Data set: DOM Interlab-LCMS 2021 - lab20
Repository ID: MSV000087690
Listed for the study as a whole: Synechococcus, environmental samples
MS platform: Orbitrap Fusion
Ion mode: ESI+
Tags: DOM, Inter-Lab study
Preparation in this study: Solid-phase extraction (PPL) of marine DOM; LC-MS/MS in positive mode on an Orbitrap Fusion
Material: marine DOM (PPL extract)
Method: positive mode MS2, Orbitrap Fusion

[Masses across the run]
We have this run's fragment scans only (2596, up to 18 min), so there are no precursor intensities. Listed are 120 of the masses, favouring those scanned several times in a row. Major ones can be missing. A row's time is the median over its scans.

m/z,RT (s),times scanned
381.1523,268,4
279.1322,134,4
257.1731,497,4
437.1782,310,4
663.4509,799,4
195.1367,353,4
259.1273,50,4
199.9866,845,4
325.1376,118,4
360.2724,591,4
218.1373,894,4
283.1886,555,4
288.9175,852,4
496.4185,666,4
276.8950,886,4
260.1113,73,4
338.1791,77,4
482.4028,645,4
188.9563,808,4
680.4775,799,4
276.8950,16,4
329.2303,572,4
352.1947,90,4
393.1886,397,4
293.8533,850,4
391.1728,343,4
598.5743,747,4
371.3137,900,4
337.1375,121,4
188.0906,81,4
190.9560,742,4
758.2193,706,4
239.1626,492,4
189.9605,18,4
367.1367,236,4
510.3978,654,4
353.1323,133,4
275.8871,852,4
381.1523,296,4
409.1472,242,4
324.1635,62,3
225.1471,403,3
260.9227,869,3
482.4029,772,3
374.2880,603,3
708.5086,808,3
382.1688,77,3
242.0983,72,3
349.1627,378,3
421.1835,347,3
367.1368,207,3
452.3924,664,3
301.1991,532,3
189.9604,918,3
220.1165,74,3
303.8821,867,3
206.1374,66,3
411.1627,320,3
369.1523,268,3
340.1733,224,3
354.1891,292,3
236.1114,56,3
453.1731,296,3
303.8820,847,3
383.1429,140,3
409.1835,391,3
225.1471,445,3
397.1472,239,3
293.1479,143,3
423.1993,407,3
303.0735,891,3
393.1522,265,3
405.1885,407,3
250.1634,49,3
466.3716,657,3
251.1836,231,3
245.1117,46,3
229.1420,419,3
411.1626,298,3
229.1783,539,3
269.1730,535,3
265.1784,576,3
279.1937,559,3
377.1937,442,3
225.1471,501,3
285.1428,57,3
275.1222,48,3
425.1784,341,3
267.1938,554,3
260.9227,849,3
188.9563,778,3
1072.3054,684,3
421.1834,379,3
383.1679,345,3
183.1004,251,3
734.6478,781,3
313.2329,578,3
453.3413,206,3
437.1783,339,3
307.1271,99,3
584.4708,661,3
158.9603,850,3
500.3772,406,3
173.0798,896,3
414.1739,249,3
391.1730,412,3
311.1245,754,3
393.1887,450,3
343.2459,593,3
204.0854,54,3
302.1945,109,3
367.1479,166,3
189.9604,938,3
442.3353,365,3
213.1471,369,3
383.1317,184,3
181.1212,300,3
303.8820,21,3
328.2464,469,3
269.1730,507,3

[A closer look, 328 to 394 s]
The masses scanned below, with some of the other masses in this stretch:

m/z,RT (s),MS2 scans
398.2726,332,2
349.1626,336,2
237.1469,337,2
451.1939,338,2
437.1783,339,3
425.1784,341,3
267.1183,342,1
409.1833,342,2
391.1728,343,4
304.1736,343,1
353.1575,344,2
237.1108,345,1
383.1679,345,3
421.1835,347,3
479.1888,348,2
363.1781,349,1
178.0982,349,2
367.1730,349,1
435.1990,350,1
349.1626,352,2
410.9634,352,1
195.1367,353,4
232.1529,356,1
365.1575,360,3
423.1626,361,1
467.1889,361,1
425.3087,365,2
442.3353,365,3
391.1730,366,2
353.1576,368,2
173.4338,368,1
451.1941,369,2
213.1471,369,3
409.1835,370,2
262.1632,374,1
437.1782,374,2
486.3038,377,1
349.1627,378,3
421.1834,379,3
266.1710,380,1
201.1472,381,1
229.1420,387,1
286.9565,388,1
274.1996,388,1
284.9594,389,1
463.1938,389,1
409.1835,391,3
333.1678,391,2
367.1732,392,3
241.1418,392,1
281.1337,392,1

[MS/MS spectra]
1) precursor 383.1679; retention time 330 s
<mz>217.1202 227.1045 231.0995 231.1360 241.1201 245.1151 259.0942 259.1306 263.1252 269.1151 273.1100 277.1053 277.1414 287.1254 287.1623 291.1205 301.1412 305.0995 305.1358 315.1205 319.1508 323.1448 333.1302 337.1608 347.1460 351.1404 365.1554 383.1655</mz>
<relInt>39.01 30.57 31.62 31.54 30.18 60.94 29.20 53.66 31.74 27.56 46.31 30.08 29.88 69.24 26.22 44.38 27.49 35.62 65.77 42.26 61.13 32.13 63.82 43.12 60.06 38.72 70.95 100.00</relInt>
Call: C19H27O8+; most likely C19H26O8 as [M+H]+. No structure assigned. Confidence 0.95.
Peaks: 217.1202: C14H17O2+ | 231.0995: C14H15O3+ | 231.1360: C15H19O2+ | 241.1201: C16H17O2+ | 245.1151: C15H17O3+ | 259.1306: C16H19O3+ | 263.1252: C15H19O4+ | 269.1151: C17H17O3+ | 273.1100: C16H17O4+ | 277.1053: C15H17O5+ | 277.1414: C16H21O4+ | 287.1254: C17H19O4+ | 287.1623: C18H23O3+ (CH4O5 lost) | 291.1205: C16H19O5+ (C3H8O3 lost) | 301.1412: C18H21O4+ | 305.0995: C16H17O6+ | 305.1358: C17H21O5+ (C2H6O3 lost) | 315.1205: C18H19O5+ | 319.1508: C18H23O5+ (CH2O2 + H2O lost) | 333.1302: C18H21O6+ | 347.1460: C19H23O6+ (2 H2O lost) | 351.1404: C18H23O7+ (CH4O lost) | 383.1655: C19H27O8+ (precursor)

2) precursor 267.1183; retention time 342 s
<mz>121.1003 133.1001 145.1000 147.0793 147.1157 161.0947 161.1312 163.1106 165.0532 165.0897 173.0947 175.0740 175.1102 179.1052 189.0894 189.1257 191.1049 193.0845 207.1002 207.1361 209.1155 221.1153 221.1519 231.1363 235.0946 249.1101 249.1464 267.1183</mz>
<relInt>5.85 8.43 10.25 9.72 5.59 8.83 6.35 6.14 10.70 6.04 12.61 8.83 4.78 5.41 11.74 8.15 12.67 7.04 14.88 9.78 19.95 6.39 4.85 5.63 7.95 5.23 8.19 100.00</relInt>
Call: C12H20NaO5+; most likely C12H20O5 as [M+Na]+. No structure assigned. Confidence 0.71.
Peaks: 121.1003: C9H13+ | 133.1001: C10H13+ | 145.1000: C11H13+ | 147.0793: C10H11O+ | 147.1157: C11H15+ | 161.0947: C11H13O+ | 163.1106: C11H15O+ | 165.0532: C9H9O3+ | 165.0897: C10H13O2+ | 173.0947: C12H13O+ | 175.0740: C11H11O2+ | 175.1102: C12H15O+ | 179.1052: C11H15O2+ | 189.0894: C12H13O2+ | 191.1049: C12H15O2+ | 193.0845: C11H13O3+ | 207.1002: C12H15O3+ | 209.1155: C12H17O3+ | 267.1183: C12H20NaO5+ (precursor)

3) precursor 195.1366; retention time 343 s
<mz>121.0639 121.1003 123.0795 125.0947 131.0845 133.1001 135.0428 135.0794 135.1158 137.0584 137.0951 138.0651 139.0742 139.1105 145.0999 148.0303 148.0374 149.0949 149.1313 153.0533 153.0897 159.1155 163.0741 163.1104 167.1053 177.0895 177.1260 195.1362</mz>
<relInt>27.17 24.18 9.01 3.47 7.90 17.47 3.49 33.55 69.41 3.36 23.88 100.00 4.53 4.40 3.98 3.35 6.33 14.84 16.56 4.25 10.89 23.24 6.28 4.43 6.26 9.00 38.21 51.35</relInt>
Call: The ion is C12H19O2+. Confidence 1.00.
Peaks: 121.0639: C8H9O+ (C4H10O lost) | 121.1003: C9H13+ (C3H6O2 lost) | 123.0795: C8H11O+ (C4H8O lost) | 131.0845: C10H11+ | 133.1001: C10H13+ (C2H6O2 lost) | 135.0794: C9H11O+ (C3H8O lost) | 135.1158: C10H15+ (C2H4O2 lost) | 137.0951: C9H13O+ (C3H6O lost) | 139.0742: C8H11O2+ (C4H8 lost) | 139.1105: C9H15O+ (C3H4O lost) | 149.0949: C10H13O+ (C2H6O lost) | 149.1313: C11H17+ (CH2O2 lost) | 153.0897: C9H13O2+ (C3H6 lost) | 159.1155: C12H15+ (2 H2O lost) | 163.1104: C11H15O+ (CH4O lost) | 167.1053: C10H15O2+ (C2H4 lost) | 177.1260: C12H17O+ (H2O lost) | 195.1362: C12H19O2+ (precursor)

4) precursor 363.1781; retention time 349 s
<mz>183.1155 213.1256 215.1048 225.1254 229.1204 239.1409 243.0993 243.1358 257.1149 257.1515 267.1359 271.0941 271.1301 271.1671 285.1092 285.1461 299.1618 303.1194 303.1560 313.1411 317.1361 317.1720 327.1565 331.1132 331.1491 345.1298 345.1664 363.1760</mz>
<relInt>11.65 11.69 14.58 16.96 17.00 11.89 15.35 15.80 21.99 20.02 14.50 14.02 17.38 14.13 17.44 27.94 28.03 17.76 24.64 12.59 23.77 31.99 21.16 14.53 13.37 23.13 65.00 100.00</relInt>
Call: The ion is C20H27O6+. Confidence 0.99.
Peaks: 183.1155: C14H15+ | 213.1256: C15H17O+ | 215.1048: C14H15O2+ | 225.1254: C16H17O+ | 229.1204: C15H17O2+ | 239.1409: C17H19O+ | 243.0993: C15H15O3+ | 243.1358: C16H19O2+ | 257.1149: C16H17O3+ | 257.1515: C17H21O2+ | 267.1359: C18H19O2+ | 271.1301: C17H19O3+ (C3H8O3 lost) | 271.1671: C18H23O2+ (C2H4O4 lost) | 285.1092: C17H17O4+ | 285.1461: C18H21O3+ (C2H6O3 lost) | 299.1618: C19H23O3+ (CH2O2 + H2O lost) | 303.1194: C17H19O5+ (C3H8O lost) | 303.1560: C18H23O4+ (C2H4O2 lost) | 313.1411: C19H21O4+ | 317.1361: C18H21O5+ (C2H6O lost) | 317.1720: C19H25O4+ (CH2O2 lost) | 327.1565: C20H23O4+ (2 H2O lost) | 345.1664: C20H25O5+ (H2O lost) | 363.1760: C20H27O6+ (precursor)

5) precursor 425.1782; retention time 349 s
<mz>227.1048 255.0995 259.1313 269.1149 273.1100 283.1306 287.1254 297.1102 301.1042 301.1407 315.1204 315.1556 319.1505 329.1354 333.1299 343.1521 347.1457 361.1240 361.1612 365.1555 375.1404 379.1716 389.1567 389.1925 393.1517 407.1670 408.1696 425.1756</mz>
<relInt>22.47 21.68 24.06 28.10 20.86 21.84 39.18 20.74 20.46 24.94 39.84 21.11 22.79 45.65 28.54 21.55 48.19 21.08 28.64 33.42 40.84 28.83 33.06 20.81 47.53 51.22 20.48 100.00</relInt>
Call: C21H29O9+; most likely C21H28O9 as [M+H]+. No structure assigned. Confidence 0.94.
Peaks: 227.1048: C15H15O2+ | 259.1313: C16H19O3+ | 273.1100: C16H17O4+ | 283.1306: C18H19O3+ | 287.1254: C17H19O4+ | 297.1102: C18H17O4+ | 301.1407: C18H21O4+ | 315.1204: C18H19O5+ | 315.1556: C19H23O4+ | 329.1354: C19H21O5+ | 333.1299: C18H21O6+ (C3H8O3 lost) | 343.1521: C20H23O5+ | 347.1457: C19H23O6+ (C2H6O3 lost) | 361.1612: C20H25O6+ (CH2O2 + H2O lost) | 365.1555: C19H25O7+ (C2H4O2 lost) | 375.1404: C20H23O7+ | 379.1716: C20H27O7+ (CH2O2 lost) | 389.1567: C21H25O7+ (2 H2O lost) | 393.1517: C20H25O8+ (CH4O lost) | 407.1670: C21H27O8+ (H2O lost) | 425.1756: C21H29O9+ (precursor)

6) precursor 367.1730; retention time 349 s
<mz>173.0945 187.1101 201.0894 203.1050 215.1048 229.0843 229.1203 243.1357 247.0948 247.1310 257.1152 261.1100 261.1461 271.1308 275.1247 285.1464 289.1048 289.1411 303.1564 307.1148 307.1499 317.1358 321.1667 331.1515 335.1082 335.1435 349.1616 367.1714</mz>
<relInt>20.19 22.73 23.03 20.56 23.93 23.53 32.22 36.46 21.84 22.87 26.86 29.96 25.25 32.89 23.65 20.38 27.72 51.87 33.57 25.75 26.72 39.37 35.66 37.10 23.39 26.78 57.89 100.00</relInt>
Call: C19H27O7+; most likely C19H26O7 as [M+H]+. No structure assigned. Confidence 0.94.
Peaks: 173.0945: C12H13O+ | 187.1101: C13H15O+ | 201.0894: C13H13O2+ | 203.1050: C13H15O2+ | 215.1048: C14H15O2+ | 229.1203: C15H17O2+ | 243.1357: C16H19O2+ | 247.0948: C14H15O4+ | 247.1310: C15H19O3+ | 257.1152: C16H17O3+ | 261.1100: C15H17O4+ | 261.1461: C16H21O3+ | 271.1308: C17H19O3+ | 275.1247: C16H19O4+ (C3H8O3 lost) | 285.1464: C18H21O3+ | 289.1048: C16H17O5+ | 289.1411: C17H21O4+ (C2H6O3 lost) | 303.1564: C18H23O4+ (CH2O2 + H2O lost) | 307.1148: C16H19O6+ (C3H8O lost) | 317.1358: C18H21O5+ | 321.1667: C18H25O5+ (CH2O2 lost) | 331.1515: C19H23O5+ (2 H2O lost) | 349.1616: C19H25O6+ (H2O lost) | 367.1714: C19H27O7+ (precursor)

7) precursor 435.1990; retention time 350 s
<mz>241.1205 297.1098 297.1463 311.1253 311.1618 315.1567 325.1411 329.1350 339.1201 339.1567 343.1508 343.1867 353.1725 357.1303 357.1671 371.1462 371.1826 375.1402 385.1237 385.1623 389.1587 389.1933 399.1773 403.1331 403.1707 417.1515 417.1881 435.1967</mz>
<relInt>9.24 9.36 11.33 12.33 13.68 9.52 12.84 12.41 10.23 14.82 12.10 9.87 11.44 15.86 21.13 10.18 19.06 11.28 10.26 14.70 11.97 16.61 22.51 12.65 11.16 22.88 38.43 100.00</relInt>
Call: C23H31O8+; most likely C23H30O8 as [M+H]+. No structure assigned. Confidence 0.90.
Peaks: 241.1205: C16H17O2+ | 297.1463: C19H21O3+ | 311.1618: C20H23O3+ | 315.1567: C19H23O4+ | 325.1411: C20H21O4+ | 329.1350: C19H21O5+ | 339.1201: C20H19O5+ | 339.1567: C21H23O4+ | 343.1508: C20H23O5+ (C3H8O3 lost) | 343.1867: C21H27O4+ (C2H4O4 lost) | 353.1725: C22H25O4+ | 357.1303: C20H21O6+ | 357.1671: C21H25O5+ (C2H6O3 lost) | 371.1462: C21H23O6+ | 371.1826: C22H27O5+ (CH2O2 + H2O lost) | 375.1402: C20H23O7+ (C3H8O lost) | 385.1623: C22H25O6+ | 389.1933: C22H29O6+ (CH2O2 lost) | 399.1773: C23H27O6+ (2 H2O lost) | 417.1881: C23H29O7+ (H2O lost) | 435.1967: C23H31O8+ (precursor)

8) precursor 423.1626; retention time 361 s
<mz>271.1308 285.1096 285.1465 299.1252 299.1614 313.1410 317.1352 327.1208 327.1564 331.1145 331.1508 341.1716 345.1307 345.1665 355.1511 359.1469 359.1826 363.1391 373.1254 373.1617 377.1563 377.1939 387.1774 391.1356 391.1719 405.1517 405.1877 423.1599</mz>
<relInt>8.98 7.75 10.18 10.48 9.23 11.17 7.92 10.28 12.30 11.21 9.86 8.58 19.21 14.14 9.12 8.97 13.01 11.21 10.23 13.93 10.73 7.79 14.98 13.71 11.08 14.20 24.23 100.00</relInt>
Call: C21H27O9+; most likely C21H26O9 as [M+H]+. No structure assigned. Confidence 0.85.
Peaks: 271.1308: C17H19O3+ | 285.1096: C17H17O4+ | 285.1465: C18H21O3+ | 299.1252: C18H19O4+ | 299.1614: C19H23O3+ | 313.1410: C19H21O4+ | 317.1352: C18H21O5+ | 327.1208: C19H19O5+ | 327.1564: C20H23O4+ (CH4O5 lost) | 331.1145: C18H19O6+ (C3H8O3 lost) | 331.1508: C19H23O5+ (C2H4O4 lost) | 345.1307: C19H21O6+ (C2H6O3 lost) | 345.1665: C20H25O5+ (CH2O4 lost) | 359.1469: C20H23O6+ (CH2O2 + H2O lost) | 373.1254: C20H21O7+ | 377.1563: C20H25O7+ (CH2O2 lost) | 391.1356: C20H23O8+ (CH4O lost) | 405.1517: C21H25O8+ (H2O lost) | 423.1599: C21H27O9+ (precursor)

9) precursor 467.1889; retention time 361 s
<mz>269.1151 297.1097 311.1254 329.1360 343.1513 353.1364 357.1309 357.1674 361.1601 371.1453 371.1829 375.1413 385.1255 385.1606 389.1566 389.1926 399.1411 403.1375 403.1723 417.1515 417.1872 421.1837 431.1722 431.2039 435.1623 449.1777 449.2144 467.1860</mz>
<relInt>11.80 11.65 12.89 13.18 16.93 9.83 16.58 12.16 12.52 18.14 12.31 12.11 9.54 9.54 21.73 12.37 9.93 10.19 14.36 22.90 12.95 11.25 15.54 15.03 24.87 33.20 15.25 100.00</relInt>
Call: C23H31O10+; most likely C23H30O10 as [M+H]+. No structure assigned. Confidence 0.84.
Peaks: 269.1151: C17H17O3+ | 329.1360: C19H21O5+ | 343.1513: C20H23O5+ | 353.1364: C21H21O5+ | 357.1309: C20H21O6+ | 357.1674: C21H25O5+ | 371.1453: C21H23O6+ | 371.1829: C22H27O5+ (CH4O5 lost) | 375.1413: C20H23O7+ (C3H8O3 lost) | 385.1255: C21H21O7+ | 385.1606: C22H25O6+ | 389.1566: C21H25O7+ (C2H6O3 lost) | 389.1926: C22H29O6+ (CH2O4 lost) | 399.1411: C22H23O7+ | 403.1723: C22H27O7+ (CH2O2 + H2O lost) | 417.1515: C22H25O8+ | 435.1623: C22H27O9+ (CH4O lost) | 449.1777: C23H29O9+ (H2O lost) | 467.1860: C23H31O10+ (precursor)

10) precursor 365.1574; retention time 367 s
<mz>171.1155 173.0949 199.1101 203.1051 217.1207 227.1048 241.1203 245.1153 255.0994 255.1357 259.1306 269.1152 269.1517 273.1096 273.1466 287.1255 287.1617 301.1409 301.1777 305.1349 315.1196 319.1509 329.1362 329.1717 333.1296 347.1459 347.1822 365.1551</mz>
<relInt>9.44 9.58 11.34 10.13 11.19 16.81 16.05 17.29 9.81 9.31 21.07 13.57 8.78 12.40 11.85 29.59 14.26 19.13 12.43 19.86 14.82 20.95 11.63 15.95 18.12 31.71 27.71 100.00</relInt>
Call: C19H25O7+; most likely C19H24O7 as [M+H]+. No structure assigned. Confidence 0.89.
Peaks: 171.1155: C13H15+ | 173.0949: C12H13O+ | 199.1101: C14H15O+ | 203.1051: C13H15O2+ | 217.1207: C14H17O2+ | 227.1048: C15H15O2+ | 241.1203: C16H17O2+ | 245.1153: C15H17O3+ | 255.0994: C16H15O3+ | 255.1357: C17H19O2+ | 259.1306: C16H19O3+ | 269.1152: C17H17O3+ | 269.1517: C18H21O2+ (CH4O5 lost) | 273.1096: C16H17O4+ (C3H8O3 lost) | 273.1466: C17H21O3+ (C2H4O4 lost) | 287.1255: C17H19O4+ (C2H6O3 lost) | 287.1617: C18H23O3+ (CH2O4 lost) | 301.1409: C18H21O4+ (CH2O2 + H2O lost) | 315.1196: C18H19O5+ | 319.1509: C18H23O5+ (CH2O2 lost) | 329.1362: C19H21O5+ (2 H2O lost) | 333.1296: C18H21O6+ (CH4O lost) | 347.1459: C19H23O6+ (H2O lost) | 365.1551: C19H25O7+ (precursor)

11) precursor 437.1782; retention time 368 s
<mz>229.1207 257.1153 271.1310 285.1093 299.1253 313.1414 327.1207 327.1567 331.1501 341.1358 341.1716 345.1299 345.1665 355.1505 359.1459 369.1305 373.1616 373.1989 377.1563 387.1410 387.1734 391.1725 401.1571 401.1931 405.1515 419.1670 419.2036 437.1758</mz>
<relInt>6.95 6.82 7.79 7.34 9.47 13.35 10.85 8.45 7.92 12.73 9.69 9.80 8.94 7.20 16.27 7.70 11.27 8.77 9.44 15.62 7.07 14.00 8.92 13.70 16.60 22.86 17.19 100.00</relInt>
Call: C22H29O9+; most likely C22H28O9 as [M+H]+. No structure assigned. Confidence 0.89.
Peaks: 229.1207: C15H17O2+ | 257.1153: C16H17O3+ | 271.1310: C17H19O3+ | 285.1093: C17H17O4+ | 299.1253: C18H19O4+ | 313.1414: C19H21O4+ | 327.1207: C19H19O5+ | 327.1567: C20H23O4+ | 341.1358: C20H21O5+ | 341.1716: C21H25O4+ (CH4O5 lost) | 345.1299: C19H21O6+ (C3H8O3 lost) | 345.1665: C20H25O5+ (C2H4O4 lost) | 355.1505: C21H23O5+ | 359.1459: C20H23O6+ (C2H6O3 lost) | 369.1305: C21H21O6+ | 373.1616: C21H25O6+ (CH2O2 + H2O lost) | 377.1563: C20H25O7+ (C2H4O2 lost) | 387.1410: C21H23O7+ | 391.1725: C21H27O7+ (CH2O2 lost) | 401.1571: C22H25O7+ (2 H2O lost) | 405.1515: C21H25O8+ (CH4O lost) | 419.1670: C22H27O8+ (H2O lost) | 437.1758: C22H29O9+ (precursor)

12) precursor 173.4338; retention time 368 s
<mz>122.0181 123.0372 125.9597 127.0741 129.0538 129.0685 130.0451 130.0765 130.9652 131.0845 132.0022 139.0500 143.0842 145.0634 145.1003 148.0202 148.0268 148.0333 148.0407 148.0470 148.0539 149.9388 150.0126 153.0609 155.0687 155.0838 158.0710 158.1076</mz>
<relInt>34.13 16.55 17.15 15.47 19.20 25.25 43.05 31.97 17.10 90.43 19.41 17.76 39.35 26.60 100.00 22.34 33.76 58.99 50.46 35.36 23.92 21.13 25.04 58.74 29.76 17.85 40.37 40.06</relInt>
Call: Formula: undetermined. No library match.

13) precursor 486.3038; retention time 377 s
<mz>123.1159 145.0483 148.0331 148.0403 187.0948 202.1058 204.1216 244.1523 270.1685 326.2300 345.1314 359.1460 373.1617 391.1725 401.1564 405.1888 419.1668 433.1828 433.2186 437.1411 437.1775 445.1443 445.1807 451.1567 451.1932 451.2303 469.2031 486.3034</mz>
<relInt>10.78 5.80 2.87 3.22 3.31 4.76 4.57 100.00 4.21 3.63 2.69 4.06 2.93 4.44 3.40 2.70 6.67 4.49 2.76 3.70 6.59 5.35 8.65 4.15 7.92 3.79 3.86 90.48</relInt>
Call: Fragments with one fitting formula: 145.0483 C6H9O4+, 123.1159 C9H15+. Ranked ion formulas (unconfirmed): C25H44NO8+, score 0.17. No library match.

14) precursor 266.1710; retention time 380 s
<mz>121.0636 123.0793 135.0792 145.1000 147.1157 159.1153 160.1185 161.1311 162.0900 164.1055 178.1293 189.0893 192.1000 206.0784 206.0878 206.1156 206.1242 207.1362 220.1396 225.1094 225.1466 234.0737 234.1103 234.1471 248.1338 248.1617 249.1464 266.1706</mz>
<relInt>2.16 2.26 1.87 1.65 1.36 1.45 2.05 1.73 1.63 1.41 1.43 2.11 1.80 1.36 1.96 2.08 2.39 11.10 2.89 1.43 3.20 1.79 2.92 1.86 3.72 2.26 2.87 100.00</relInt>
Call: Tentative composition C13H25NNaO3+. Another ion of the same compound would help confirm this.

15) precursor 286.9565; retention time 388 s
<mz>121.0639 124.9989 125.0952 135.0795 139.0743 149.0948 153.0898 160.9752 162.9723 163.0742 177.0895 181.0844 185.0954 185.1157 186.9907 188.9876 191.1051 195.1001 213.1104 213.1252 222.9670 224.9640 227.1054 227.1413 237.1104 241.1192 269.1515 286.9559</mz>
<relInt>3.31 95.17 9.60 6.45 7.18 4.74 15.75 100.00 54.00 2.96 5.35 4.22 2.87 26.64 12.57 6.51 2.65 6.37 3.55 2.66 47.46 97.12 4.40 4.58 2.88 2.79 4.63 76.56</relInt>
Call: Formula: undetermined. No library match.

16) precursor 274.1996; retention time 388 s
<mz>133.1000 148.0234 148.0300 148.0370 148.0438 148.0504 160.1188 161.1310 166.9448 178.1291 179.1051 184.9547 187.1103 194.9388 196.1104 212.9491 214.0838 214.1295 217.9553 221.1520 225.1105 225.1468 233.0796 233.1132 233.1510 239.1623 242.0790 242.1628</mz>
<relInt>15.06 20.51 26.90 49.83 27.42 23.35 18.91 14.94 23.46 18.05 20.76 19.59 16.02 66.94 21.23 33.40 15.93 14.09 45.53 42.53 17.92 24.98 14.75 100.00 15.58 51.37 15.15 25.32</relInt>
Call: Tentative composition C14H28NO4+. Much of the strong signal is not assigned to this ion.

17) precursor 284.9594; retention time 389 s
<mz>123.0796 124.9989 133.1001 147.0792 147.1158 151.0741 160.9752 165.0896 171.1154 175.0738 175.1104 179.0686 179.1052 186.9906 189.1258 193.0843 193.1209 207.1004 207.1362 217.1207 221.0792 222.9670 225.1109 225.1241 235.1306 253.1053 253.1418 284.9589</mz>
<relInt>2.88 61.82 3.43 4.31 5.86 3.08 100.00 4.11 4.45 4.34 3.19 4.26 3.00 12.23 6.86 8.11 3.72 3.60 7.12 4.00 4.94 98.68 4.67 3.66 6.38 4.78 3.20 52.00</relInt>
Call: C6H13Cl3O4P+; most likely C6H12Cl3O4P as [M+H]+. No structure assigned. Confidence 0.78.

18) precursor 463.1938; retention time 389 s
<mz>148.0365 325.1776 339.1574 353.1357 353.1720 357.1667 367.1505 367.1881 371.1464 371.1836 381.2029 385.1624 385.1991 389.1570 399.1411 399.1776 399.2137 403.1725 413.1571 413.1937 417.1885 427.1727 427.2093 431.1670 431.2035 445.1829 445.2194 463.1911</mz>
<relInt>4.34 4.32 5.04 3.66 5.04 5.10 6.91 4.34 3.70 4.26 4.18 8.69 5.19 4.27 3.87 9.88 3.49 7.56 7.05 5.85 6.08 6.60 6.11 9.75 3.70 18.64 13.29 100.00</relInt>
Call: C24H31O9+; most likely C24H30O9 as [M+H]+. No structure assigned. Confidence 0.85.
Peaks: 325.1776: C21H25O3+ | 339.1574: C21H23O4+ | 353.1357: C21H21O5+ | 353.1720: C22H25O4+ | 357.1667: C21H25O5+ | 367.1505: C22H23O5+ | 367.1881: C23H27O4+ (CH4O5 lost) | 371.1464: C21H23O6+ (C3H8O3 lost) | 385.1624: C22H25O6+ (C2H6O3 lost) | 385.1991: C23H29O5+ (CH2O4 lost) | 389.1570: C21H25O7+ (C3H6O2 lost) | 399.1411: C22H23O7+ | 399.1776: C23H27O6+ (CH2O2 + H2O lost) | 403.1725: C22H27O7+ (C2H4O2 lost) | 413.1571: C23H25O7+ | 417.1885: C23H29O7+ (CH2O2 lost) | 427.1727: C24H27O7+ (2 H2O lost) | 431.1670: C23H27O8+ (CH4O lost) | 445.1829: C24H29O8+ (H2O lost) | 463.1911: C24H31O9+ (precursor)

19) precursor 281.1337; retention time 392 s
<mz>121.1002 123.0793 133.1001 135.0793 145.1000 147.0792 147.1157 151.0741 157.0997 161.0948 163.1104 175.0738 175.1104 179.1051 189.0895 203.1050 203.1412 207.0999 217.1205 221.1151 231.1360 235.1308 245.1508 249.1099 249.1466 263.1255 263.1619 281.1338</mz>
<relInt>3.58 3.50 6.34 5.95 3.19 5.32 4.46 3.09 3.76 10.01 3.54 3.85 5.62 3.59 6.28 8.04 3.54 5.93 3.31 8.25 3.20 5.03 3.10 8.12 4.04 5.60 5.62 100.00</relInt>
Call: Tentative composition C13H22NaO5+. Another ion of the same compound would help confirm this. Confidence 0.85.
Peaks: 121.1002: C9H13+ | 123.0793: C8H11O+ | 133.1001: C10H13+ | 135.0793: C9H11O+ | 145.1000: C11H13+ | 147.0792: C10H11O+ | 147.1157: C11H15+ | 151.0741: C9H11O2+ | 157.0997: C12H13+ | 161.0948: C11H13O+ | 163.1104: C11H15O+ | 175.0738: C11H11O2+ | 175.1104: C12H15O+ | 179.1051: C11H15O2+ | 189.0895: C12H13O2+ | 203.1050: C13H15O2+ | 207.0999: C12H15O3+ | 221.1151: C13H17O3+ | 281.1338: C13H22NaO5+ (precursor)

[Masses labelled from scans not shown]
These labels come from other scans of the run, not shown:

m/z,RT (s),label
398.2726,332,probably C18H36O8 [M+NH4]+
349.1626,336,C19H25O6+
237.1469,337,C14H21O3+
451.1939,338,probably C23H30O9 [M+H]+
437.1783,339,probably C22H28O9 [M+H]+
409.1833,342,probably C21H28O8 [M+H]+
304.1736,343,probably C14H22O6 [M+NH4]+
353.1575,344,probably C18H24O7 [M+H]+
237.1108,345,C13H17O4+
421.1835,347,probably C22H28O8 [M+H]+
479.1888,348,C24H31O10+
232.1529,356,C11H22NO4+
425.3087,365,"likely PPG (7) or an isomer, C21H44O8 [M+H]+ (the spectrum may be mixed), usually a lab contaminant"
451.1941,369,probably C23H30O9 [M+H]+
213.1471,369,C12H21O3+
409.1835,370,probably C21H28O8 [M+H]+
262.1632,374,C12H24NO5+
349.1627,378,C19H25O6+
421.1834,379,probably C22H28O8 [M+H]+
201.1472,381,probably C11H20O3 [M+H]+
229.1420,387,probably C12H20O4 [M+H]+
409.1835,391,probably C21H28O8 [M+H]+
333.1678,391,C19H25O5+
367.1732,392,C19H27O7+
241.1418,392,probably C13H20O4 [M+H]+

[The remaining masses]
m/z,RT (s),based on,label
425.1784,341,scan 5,probably C21H28O9 [M+H]+
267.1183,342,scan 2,probably C12H20O5 [M+Na]+
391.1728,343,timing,probably [M+H-H2O]+ of the molecule that gives 409.1833 (C21H28O8)
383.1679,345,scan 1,probably C19H26O8 [M+H]+
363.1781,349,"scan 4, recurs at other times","C20H27O6+ (perhaps background, or a peak's tail)"
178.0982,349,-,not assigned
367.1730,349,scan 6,probably C19H26O7 [M+H]+
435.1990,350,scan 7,probably C23H30O8 [M+H]+
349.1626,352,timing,probably [M+H-H2O]+ of the molecule that gives 367.1730 (C19H26O7)
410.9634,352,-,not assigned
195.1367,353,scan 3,C12H19O2+
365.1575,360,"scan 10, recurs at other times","probably C19H24O7 [M+H]+ (perhaps background, or a peak's tail)"
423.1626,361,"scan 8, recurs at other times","probably C21H26O9 [M+H]+ (perhaps background, or a peak's tail)"
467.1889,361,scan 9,probably C23H30O10 [M+H]+
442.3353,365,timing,"probably [M+NH4]+ of the molecule that gives 425.3087 (likely PPG (7) or an isomer), usually a lab contaminant"
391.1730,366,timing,probably [M+H-H2O]+ of the molecule that gives 409.1835 (C21H28O8)
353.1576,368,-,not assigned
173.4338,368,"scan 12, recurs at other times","not assigned (perhaps background, or a peak's tail)"
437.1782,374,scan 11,probably C22H28O9 [M+H]+
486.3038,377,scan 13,not assigned
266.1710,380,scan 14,tentatively C13H25NNaO3+
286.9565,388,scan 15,not assigned
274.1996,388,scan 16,tentatively C14H28NO4+ (the spectrum may be mixed)
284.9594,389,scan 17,probably C6H12Cl3O4P [M+H]+
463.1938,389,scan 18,probably C24H30O9 [M+H]+
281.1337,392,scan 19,tentatively C13H22NaO5+

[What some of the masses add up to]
- At 342 s, 2 masses probably come from one molecule, C21H28O8: 409.1833 [M+H]+ and 391.1728 [M+H-H2O]+.
- At 349 s, 2 masses probably come from one molecule, C19H26O7: 367.1730 [M+H]+ and 349.1626 [M+H-H2O]+.
- At 365 s, 2 masses probably come from one molecule, likely PPG (7) or an isomer (C21H44O8), usually a lab contaminant: 425.3087 [M+H]+ and 442.3353 [M+NH4]+.
- At 370 s, 2 masses probably come from one molecule, C21H28O8: 409.1835 [M+H]+ and 391.1730 [M+H-H2O]+.